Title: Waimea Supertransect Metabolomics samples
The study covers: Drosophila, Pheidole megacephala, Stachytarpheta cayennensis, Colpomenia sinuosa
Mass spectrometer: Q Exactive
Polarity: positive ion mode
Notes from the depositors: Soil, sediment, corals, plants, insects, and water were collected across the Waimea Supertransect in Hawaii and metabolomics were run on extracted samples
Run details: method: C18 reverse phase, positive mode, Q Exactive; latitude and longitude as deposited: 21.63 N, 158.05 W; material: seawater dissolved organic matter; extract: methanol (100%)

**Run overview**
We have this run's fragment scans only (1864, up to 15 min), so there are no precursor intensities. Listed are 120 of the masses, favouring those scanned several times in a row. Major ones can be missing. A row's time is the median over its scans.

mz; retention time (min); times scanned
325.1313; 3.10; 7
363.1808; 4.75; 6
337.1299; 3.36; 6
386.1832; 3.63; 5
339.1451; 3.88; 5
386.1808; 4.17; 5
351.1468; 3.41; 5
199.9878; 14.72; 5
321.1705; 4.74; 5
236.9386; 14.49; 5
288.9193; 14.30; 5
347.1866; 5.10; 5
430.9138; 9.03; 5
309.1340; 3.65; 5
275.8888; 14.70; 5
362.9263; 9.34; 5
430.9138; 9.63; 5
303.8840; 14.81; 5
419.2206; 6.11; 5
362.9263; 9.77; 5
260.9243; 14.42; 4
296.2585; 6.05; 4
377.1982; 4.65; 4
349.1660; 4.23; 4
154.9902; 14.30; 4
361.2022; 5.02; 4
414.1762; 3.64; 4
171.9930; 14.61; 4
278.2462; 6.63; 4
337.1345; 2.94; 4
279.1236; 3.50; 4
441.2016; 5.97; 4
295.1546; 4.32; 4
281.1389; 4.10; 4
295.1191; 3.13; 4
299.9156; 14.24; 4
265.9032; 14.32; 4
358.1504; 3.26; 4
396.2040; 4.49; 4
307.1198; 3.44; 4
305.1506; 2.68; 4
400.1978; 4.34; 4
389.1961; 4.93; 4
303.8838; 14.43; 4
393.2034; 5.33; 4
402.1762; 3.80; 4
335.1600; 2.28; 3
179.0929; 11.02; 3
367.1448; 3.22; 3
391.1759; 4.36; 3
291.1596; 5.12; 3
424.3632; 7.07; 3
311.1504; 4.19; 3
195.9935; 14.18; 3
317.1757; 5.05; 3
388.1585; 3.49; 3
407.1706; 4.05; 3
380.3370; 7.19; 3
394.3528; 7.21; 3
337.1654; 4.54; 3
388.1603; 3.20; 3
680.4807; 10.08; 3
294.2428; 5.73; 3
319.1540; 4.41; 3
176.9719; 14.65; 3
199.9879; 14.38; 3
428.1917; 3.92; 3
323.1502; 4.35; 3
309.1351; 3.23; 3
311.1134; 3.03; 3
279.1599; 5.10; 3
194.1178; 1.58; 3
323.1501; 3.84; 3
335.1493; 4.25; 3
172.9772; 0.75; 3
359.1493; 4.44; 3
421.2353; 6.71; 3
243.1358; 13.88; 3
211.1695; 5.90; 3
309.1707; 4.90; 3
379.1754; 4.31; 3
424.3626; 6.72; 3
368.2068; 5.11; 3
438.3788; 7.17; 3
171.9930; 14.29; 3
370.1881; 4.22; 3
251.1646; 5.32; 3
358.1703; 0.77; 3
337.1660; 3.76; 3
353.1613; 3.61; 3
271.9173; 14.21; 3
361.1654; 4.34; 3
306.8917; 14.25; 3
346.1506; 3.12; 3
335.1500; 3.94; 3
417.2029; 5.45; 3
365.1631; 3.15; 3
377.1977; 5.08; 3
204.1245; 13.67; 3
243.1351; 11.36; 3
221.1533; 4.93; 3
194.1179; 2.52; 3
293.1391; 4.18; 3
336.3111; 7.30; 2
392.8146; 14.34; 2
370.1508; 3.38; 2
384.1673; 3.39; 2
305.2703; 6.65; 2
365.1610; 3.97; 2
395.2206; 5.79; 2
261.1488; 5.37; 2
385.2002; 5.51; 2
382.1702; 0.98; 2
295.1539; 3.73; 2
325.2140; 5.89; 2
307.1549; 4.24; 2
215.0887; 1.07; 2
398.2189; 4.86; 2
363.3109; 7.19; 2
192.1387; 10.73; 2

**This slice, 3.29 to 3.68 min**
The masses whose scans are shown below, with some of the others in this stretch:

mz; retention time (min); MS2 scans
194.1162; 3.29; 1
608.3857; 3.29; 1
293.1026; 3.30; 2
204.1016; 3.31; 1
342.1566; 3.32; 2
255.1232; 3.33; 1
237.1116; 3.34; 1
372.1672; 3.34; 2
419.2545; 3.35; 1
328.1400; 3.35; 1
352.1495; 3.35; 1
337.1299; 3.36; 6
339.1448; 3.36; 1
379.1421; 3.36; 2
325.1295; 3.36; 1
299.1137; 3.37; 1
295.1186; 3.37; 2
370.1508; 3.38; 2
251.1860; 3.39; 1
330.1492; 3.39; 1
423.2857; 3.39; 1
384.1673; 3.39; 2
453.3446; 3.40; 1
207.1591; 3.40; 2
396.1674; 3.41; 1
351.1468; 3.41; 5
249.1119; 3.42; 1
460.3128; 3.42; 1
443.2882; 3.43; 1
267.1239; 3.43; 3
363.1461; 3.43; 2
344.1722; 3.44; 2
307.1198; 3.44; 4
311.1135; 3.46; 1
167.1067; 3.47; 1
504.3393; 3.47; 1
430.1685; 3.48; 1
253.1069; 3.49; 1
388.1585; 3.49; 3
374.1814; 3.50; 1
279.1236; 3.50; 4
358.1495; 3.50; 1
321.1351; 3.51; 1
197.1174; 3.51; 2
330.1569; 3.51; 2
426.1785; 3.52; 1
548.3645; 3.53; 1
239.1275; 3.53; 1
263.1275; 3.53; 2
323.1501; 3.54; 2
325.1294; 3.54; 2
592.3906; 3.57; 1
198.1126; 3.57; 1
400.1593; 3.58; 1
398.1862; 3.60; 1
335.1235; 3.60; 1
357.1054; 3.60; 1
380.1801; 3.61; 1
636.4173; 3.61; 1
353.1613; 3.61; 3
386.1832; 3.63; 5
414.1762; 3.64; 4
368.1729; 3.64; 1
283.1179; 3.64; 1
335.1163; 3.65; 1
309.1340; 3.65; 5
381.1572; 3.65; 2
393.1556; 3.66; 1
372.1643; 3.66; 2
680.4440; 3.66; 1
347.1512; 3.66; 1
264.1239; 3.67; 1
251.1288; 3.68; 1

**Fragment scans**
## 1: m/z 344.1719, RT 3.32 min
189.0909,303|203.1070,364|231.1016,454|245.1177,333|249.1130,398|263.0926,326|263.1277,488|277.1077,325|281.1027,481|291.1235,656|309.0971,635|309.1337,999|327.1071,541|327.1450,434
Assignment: Fragments: 309.1337 C16H21O6+, 291.1235 C16H19O5+, 263.1277 C15H19O4+. Composition C16H26NO7+; not identified further.

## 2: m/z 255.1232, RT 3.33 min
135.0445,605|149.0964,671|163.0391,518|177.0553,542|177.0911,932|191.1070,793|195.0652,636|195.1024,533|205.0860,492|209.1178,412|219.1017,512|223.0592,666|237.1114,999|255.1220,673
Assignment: Losses from the precursor: 2 H2O to 219.1017, CH2O2 to 209.1178, C2H4O2 to 195.1024, CH2O2 + H2O to 191.1070.

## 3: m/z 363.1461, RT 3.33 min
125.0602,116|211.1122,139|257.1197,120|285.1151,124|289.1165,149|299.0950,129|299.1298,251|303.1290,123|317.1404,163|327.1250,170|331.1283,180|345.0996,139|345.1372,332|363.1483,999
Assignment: Losses from the precursor: H2O to 345.1372, 2 H2O to 327.1250, CH2O2 + H2O to 299.1298. Fragments with one fitting formula: 125.0602 C7H9O2+.

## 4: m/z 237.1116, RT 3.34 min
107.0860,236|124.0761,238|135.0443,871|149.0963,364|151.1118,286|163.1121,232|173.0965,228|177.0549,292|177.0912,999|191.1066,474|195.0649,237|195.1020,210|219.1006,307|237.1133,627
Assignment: Fragment formulas: 191.1066 C12H15O2+, 177.0912 C11H13O2+, 135.0443 C8H7O2+. Composition C13H17O4+; not identified further.

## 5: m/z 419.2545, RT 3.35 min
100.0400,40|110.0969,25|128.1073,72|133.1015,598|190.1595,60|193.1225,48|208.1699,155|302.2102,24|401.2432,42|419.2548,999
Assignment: Tentative formulas, best first: C23H35N2O5+, score 0.71. If right, neutral C23H34N2O5, [M+H]+. Under C23H35N2O5+: assigned ions: 208.1699 C13H22NO+, 133.1015 C10H13+.

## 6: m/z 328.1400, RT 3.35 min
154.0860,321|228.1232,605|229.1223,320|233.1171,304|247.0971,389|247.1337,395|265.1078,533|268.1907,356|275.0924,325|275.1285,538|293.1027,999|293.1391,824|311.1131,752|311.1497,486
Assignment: Fragments: 311.1131 C15H19O7+, 293.1027 C15H17O6+, 275.0924 C15H15O5+, 265.1078 C14H17O5+, 247.0971 C14H15O4+, 228.1232 C11H18NO4+. Best ion formula, uncertain: C15H22NO7+.

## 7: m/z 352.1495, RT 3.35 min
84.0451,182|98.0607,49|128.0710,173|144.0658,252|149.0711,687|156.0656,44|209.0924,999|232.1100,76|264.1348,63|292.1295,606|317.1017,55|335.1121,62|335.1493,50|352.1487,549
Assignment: Losses from the precursor: C2H4O2 to 292.1295, C8H13NO5 to 149.0711. Fragments with one fitting formula: 144.0658 C6H10NO3+, 84.0451 C4H6NO+. Tentative formulas, best first: C16H22N3O6+, score 0.09.

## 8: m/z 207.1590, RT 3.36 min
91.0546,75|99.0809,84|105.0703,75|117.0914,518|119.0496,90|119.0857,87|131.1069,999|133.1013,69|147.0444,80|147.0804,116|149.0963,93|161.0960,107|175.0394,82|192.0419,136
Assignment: Fragments: 131.1069 C7H15O2+, 117.0914 C6H13O2+. C10H23O4+; most likely C10H22O4 as [M+H]+. No structure assigned.

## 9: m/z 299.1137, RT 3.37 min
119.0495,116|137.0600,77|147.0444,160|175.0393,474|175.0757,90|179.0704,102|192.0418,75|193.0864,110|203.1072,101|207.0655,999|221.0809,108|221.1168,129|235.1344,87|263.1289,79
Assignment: C14H19O7+; most likely C14H18O7 as [M+H]+. No structure assigned. Class: Cinnamic acids and derivatives.
Structure candidates for C14H18O7 [M+H]+, most likely first: COc1cc(C=CC(=O)OC(CO)CO)cc(OC)c1O, p=9%; COc1cc(C=CC(=O)OCC(O)CO)cc(OC)c1O (in silico), p=3%; not listed, p=88%

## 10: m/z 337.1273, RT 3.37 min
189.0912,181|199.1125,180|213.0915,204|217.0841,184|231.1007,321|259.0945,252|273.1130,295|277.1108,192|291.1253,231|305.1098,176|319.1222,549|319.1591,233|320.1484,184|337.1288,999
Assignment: Losses from the precursor: CH2O2 + H2O to 273.1130. Composition C17H21O7+; not identified further. This scan alone may not settle the call.

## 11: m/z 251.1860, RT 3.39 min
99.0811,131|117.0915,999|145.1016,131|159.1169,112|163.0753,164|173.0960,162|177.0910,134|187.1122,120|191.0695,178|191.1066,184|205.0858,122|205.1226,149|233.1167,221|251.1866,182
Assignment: Fragments: 117.0915 C6H13O2+, 99.0811 C6H11O+. C12H27O5+; most likely C12H26O5 as [M+H]+. No structure assigned.

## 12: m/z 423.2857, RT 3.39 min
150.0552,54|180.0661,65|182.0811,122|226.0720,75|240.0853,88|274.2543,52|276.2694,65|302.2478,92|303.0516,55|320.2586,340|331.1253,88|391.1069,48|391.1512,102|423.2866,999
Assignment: Tentative formulas, best first: C23H39N2O5+, score 0.38.

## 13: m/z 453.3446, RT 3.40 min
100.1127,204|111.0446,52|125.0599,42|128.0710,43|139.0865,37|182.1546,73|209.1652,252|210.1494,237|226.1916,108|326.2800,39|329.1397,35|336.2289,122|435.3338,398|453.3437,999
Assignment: Assigned product ions: 435.3338 C24H43N4O3+, 336.2289 C18H30N3O3+, 226.1916 C12H24N3O+, 210.1494 C12H20NO2+, 209.1652 C12H21N2O+, 100.1127 C6H14N+. Composition C24H45N4O4+; not identified further.

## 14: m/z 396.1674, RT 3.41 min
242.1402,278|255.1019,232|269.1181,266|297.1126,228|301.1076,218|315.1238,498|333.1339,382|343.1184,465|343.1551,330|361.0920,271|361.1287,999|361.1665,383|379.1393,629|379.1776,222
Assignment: Composition C19H26NO8+; not identified further. This scan alone may not settle the call.

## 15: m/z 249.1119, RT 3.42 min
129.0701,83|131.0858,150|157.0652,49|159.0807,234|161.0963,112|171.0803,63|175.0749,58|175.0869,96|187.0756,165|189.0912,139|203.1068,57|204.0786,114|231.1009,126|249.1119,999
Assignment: Fragment formulas: 189.0912 C12H13O2+, 187.0756 C12H11O2+, 159.0807 C11H11O+, 131.0858 C10H11+. Composition C14H17O4+; not identified further.

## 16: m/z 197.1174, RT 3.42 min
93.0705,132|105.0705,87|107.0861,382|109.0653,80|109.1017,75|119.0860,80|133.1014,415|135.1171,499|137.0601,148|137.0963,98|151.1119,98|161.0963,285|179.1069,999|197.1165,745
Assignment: Neutral losses: H2O (water) to 179.1069, H4O2 (two waters) to 161.0963. Putatively Loliolide (C11H16O3, [M+H]+): CC1(C)CC(O)CC2(C)OC(=O)C=C12

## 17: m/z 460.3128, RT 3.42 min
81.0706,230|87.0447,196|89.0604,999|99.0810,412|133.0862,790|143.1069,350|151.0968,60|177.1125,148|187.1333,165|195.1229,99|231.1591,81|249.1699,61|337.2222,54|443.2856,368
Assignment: Fragments: 443.2856 C20H43O10+, 133.0862 C6H13O3+, 99.0810 C6H11O+, 89.0604 C4H9O2+. C20H46NO10+; most likely C20H42O10 as [M+NH4]+. No structure assigned.

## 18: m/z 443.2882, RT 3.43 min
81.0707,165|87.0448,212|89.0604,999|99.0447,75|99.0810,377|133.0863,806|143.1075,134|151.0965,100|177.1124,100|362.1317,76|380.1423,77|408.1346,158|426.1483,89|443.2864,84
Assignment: Assigned ions: 133.0863 C6H13O3+, 99.0810 C6H11O+, 89.0604 C4H9O2+, 87.0448 C4H7O2+. C20H43O10+; most likely C20H42O10 as [M+H]+. No structure assigned. Class: Organooxygen compounds.
Structure candidates for C20H42O10 [M+H]+, most likely first: CCC(CO)(COCCOCCOCCO)COCCOCCOCCOCCO (in silico), p=8%; CCC(COCCOCCO)(COCCOCCO)COCCOCCOCCO, p=7%; CCC(O)COCCOCCOCCOCCOCCOCCOCCOCCO, p=4%; OCCOCCOCCOCCOCCCCC(O)COCCOCCOCCO (in silico), p=3%; not listed, p=78%

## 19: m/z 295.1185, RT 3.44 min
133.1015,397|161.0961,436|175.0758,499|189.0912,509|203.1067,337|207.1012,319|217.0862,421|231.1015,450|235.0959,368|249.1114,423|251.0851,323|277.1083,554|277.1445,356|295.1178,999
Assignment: Losses from the precursor: H2O to 277.1083. Fragments: 277.1083 C15H17O5+, 231.1015 C14H15O3+, 189.0912 C12H13O2+, 175.0758 C11H11O2+. Best ion formula, uncertain: C15H19O6+.

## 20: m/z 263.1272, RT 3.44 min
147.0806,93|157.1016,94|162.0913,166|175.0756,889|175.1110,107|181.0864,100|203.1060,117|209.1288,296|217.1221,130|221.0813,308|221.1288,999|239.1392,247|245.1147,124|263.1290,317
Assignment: Losses from the precursor: C3H6 to 221.0813, CH2O2 to 217.1221, C2H4O2 to 203.1060. Composition C15H19O4+; not identified further.

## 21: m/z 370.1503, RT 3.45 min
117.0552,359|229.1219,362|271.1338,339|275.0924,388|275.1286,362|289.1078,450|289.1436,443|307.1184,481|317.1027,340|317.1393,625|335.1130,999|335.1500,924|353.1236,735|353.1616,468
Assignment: Peaks explained: 353.1236 C17H21O8+, 335.1130 C17H19O7+. C17H24NO8+; most likely C17H20O8 as [M+NH4]+. No structure assigned.

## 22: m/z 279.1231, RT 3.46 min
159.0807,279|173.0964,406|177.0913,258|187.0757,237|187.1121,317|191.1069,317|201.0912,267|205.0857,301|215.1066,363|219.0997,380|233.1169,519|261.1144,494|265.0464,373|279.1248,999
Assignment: Losses from the precursor: H2O to 261.1144, CH2O2 + H2O to 215.1066. Fragments: 261.1144 C15H17O4+, 215.1066 C14H15O2+, 191.1069 C12H15O2+, 187.1121 C13H15O+, 173.0964 C12H13O+, 159.0807 C11H11O+. Composition C15H19O5+; not identified further.

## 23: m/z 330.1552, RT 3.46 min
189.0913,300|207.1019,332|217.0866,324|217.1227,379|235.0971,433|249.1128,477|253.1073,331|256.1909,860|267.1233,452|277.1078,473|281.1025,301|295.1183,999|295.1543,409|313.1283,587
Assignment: Assigned ions: 313.1283 C15H21O7+, 295.1183 C15H19O6+, 277.1078 C15H17O5+, 267.1233 C14H19O5+, 249.1128 C14H17O4+, 235.0971 C13H15O4+. Composition C15H24NO7+; not identified further.

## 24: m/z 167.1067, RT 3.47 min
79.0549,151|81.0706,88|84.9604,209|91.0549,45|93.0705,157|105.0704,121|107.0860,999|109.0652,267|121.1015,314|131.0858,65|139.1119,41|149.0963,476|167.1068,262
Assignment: Peaks explained: 149.0963 C10H13O+, 121.1015 C9H13+, 109.0652 C7H9O+, 107.0860 C8H11+, 93.0705 C7H9+, 79.0549 C6H7+. Composition C10H15O2+; not identified further.

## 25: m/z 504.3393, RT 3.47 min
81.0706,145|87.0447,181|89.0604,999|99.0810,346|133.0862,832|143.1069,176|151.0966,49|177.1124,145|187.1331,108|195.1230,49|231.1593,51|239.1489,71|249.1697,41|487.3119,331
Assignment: Fragment formulas: 133.0862 C6H13O3+, 99.0810 C6H11O+, 89.0604 C4H9O2+. C22H50NO11+; most likely C22H46O11 as [M+NH4]+. No structure assigned.

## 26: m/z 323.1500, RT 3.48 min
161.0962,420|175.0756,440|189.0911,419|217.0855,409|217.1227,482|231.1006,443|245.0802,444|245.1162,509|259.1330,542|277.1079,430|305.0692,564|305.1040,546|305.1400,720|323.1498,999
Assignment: Losses from the precursor: H2O to 305.1400, C2H6O to 277.1079. Assigned product ions: 305.1400 C17H21O5+, 259.1330 C16H19O3+, 217.1227 C14H17O2+, 175.0756 C11H11O2+. C17H23O6+; most likely C17H22O6 as [M+H]+. No structure assigned.
Structure candidates for C17H22O6 [M+H]+, most likely first: Tetraneurin A, C=C1C(=O)OC2C1CCC(COC(C)=O)C1(O)CCC(=O)C21C, p=18%; not listed, p=82%

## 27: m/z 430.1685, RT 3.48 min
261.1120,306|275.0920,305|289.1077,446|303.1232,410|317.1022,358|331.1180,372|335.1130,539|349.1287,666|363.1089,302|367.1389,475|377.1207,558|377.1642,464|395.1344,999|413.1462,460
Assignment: Assigned ions: 413.1462 C19H25O10+, 395.1344 C19H23O9+, 367.1389 C18H23O8+, 349.1287 C18H21O7+, 335.1130 C17H19O7+, 289.1077 C16H17O5+. C19H28NO10+; most likely C19H24O10 as [M+NH4]+. No structure assigned.

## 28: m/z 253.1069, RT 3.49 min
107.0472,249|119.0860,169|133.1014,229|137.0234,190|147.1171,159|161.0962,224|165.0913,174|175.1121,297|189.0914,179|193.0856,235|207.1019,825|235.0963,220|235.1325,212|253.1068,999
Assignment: Fragments: 207.1019 C12H15O3+, 175.1121 C12H15O+, 133.1014 C10H13+. Composition C13H17O5+; not identified further.

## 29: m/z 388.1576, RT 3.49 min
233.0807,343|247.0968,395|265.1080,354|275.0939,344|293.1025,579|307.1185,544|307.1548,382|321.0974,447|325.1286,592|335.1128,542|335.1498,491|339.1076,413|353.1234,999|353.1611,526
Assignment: Fragment formulas: 353.1234 C17H21O8+, 325.1286 C16H21O7+, 307.1185 C16H19O6+, 293.1025 C15H17O6+. C17H26NO9+; most likely C17H22O9 as [M+NH4]+. No structure assigned.

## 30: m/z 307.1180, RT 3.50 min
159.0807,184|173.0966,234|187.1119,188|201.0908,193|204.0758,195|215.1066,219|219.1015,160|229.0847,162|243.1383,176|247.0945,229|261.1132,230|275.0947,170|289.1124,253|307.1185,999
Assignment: Losses from the precursor: CH2O2 to 261.1132. Composition C16H19O6+; not identified further. This scan alone may not settle the call.

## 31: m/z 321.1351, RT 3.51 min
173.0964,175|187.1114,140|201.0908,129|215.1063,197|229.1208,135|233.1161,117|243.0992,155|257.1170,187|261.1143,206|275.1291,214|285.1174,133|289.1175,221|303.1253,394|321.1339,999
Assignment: Losses from the precursor: H2O to 303.1253, C2H4O2 to 261.1143. Composition C17H21O6+; not identified further. This scan alone may not settle the call.

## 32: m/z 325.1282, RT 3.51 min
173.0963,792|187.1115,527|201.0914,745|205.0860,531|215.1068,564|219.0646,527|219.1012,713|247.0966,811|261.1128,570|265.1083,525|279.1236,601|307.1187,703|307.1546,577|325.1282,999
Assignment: Losses from the precursor: H2O to 307.1187, CH2O2 to 279.1236, C2H4O2 to 265.1083, CH2O2 + H2O to 261.1128. Fragments: 247.0966 C14H15O4+, 201.0914 C13H13O2+, 173.0963 C12H13O+. C16H21O7+; most likely C16H20O7 as [M+H]+. No structure assigned.

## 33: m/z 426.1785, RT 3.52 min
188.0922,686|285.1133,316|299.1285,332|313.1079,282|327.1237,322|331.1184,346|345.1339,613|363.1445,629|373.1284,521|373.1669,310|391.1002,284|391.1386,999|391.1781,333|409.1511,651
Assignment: Fragment formulas: 409.1511 C20H25O9+, 391.1386 C20H23O8+, 188.0922 C8H14NO4+. Composition C20H28NO9+; not identified further.

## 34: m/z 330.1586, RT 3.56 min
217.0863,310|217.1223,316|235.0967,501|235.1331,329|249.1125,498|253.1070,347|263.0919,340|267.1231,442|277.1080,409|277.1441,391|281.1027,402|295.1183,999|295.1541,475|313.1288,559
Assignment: Unassigned.

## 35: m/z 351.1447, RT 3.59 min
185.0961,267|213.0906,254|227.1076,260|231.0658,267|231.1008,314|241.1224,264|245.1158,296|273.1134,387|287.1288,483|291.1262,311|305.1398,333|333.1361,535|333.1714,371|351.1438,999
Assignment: Losses from the precursor: H2O to 333.1361, CH2O2 to 305.1398, CH2O2 + H2O to 287.1288. C18H23O7+; most likely C18H22O7 as [M+H]+. No structure assigned.

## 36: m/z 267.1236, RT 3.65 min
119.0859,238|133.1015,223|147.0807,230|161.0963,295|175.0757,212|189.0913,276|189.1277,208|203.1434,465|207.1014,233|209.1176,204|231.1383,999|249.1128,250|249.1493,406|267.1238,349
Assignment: Losses from the precursor: H2O to 249.1128. Assigned product ions: 189.0913 C12H13O2+, 161.0963 C11H13O+. Best ion formula, uncertain: C14H19O5+.

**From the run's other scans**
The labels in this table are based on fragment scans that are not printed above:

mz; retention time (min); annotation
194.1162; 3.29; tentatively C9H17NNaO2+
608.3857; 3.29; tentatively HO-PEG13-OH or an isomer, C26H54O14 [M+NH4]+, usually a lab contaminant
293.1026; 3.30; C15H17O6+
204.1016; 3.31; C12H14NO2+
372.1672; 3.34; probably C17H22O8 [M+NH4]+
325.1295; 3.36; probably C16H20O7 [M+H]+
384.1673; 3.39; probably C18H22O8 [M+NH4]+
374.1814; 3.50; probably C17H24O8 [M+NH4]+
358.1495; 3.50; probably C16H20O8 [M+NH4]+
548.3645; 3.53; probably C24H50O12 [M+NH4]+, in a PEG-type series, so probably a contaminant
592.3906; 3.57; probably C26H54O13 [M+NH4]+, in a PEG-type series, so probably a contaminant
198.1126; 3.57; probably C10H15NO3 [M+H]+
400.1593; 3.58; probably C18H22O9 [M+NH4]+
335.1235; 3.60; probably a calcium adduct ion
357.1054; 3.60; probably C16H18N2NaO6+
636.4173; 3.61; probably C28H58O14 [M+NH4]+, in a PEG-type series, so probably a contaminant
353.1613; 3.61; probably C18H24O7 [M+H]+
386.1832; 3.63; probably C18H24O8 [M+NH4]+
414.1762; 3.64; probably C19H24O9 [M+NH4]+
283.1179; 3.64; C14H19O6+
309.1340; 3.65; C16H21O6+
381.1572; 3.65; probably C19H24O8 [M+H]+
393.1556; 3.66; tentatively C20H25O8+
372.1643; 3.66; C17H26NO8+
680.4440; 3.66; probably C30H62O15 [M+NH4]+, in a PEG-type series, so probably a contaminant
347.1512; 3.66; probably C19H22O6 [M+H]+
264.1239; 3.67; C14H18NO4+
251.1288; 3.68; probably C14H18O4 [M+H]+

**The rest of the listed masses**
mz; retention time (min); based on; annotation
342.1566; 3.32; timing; probably [M+NH4]+ of the molecule that gives 325.1295 (C16H20O7)
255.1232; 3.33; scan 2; unlabelled
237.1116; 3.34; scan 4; C13H17O4+
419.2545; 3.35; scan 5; unlabelled
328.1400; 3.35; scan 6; tentatively C15H22NO7+
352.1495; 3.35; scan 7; unlabelled
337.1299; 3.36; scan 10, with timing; probably [M+H-H2O]+ of the molecule that gives 372.1672 (C17H22O8)
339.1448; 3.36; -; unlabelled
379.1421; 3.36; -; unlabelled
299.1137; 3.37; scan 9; probably C14H18O7 [M+H]+
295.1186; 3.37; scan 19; tentatively C15H19O6+
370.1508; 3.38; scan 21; probably C17H20O8 [M+NH4]+
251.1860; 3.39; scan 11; probably C12H26O5 [M+H]+
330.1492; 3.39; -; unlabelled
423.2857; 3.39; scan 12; unlabelled
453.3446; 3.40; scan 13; C24H45N4O4+
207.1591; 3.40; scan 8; probably C10H22O4 [M+H]+
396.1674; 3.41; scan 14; probably C19H26NO8+
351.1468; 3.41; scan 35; probably C18H22O7 [M+H]+
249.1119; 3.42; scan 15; C14H17O4+
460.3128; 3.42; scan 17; probably C20H42O10 [M+NH4]+, in a PEG-type series, so probably a contaminant
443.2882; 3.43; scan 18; probably C20H42O10 [M+H]+
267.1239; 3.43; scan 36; tentatively C14H19O5+
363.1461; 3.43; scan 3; unlabelled
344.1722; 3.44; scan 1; C16H26NO7+
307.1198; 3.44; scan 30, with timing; probably [M+H-H2O]+ of the molecule that gives 325.1295 (C16H20O7)
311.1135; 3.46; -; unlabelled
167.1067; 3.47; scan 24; C10H15O2+
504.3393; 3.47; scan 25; probably C22H46O11 [M+NH4]+, in a PEG-type series, so probably a contaminant
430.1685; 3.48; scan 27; probably C19H24O10 [M+NH4]+
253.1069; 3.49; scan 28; C13H17O5+
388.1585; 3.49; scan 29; probably C17H22O9 [M+NH4]+
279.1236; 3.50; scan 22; C15H19O5+
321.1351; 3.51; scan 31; probably C17H21O6+
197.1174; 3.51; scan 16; putatively Loliolide, C11H16O3 [M+H]+
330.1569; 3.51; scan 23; C15H24NO7+
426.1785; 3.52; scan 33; C20H28NO9+
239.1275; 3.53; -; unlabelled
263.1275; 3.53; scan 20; probably C15H19O4+
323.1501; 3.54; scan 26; probably C17H22O6 [M+H]+
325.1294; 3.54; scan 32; probably C16H20O7 [M+H]+
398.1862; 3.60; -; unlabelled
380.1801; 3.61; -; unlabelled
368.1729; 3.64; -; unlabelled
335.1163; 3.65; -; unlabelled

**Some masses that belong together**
- At 3.34 min, 2 masses probably come from one molecule, C17H22O8: 372.1672 [M+NH4]+ and 337.1299 [M+H-H2O]+.
- At 3.36 min, 3 masses probably come from one molecule, C16H20O7: 325.1295 [M+H]+, 342.1566 [M+NH4]+ and 307.1198 [M+H-H2O]+.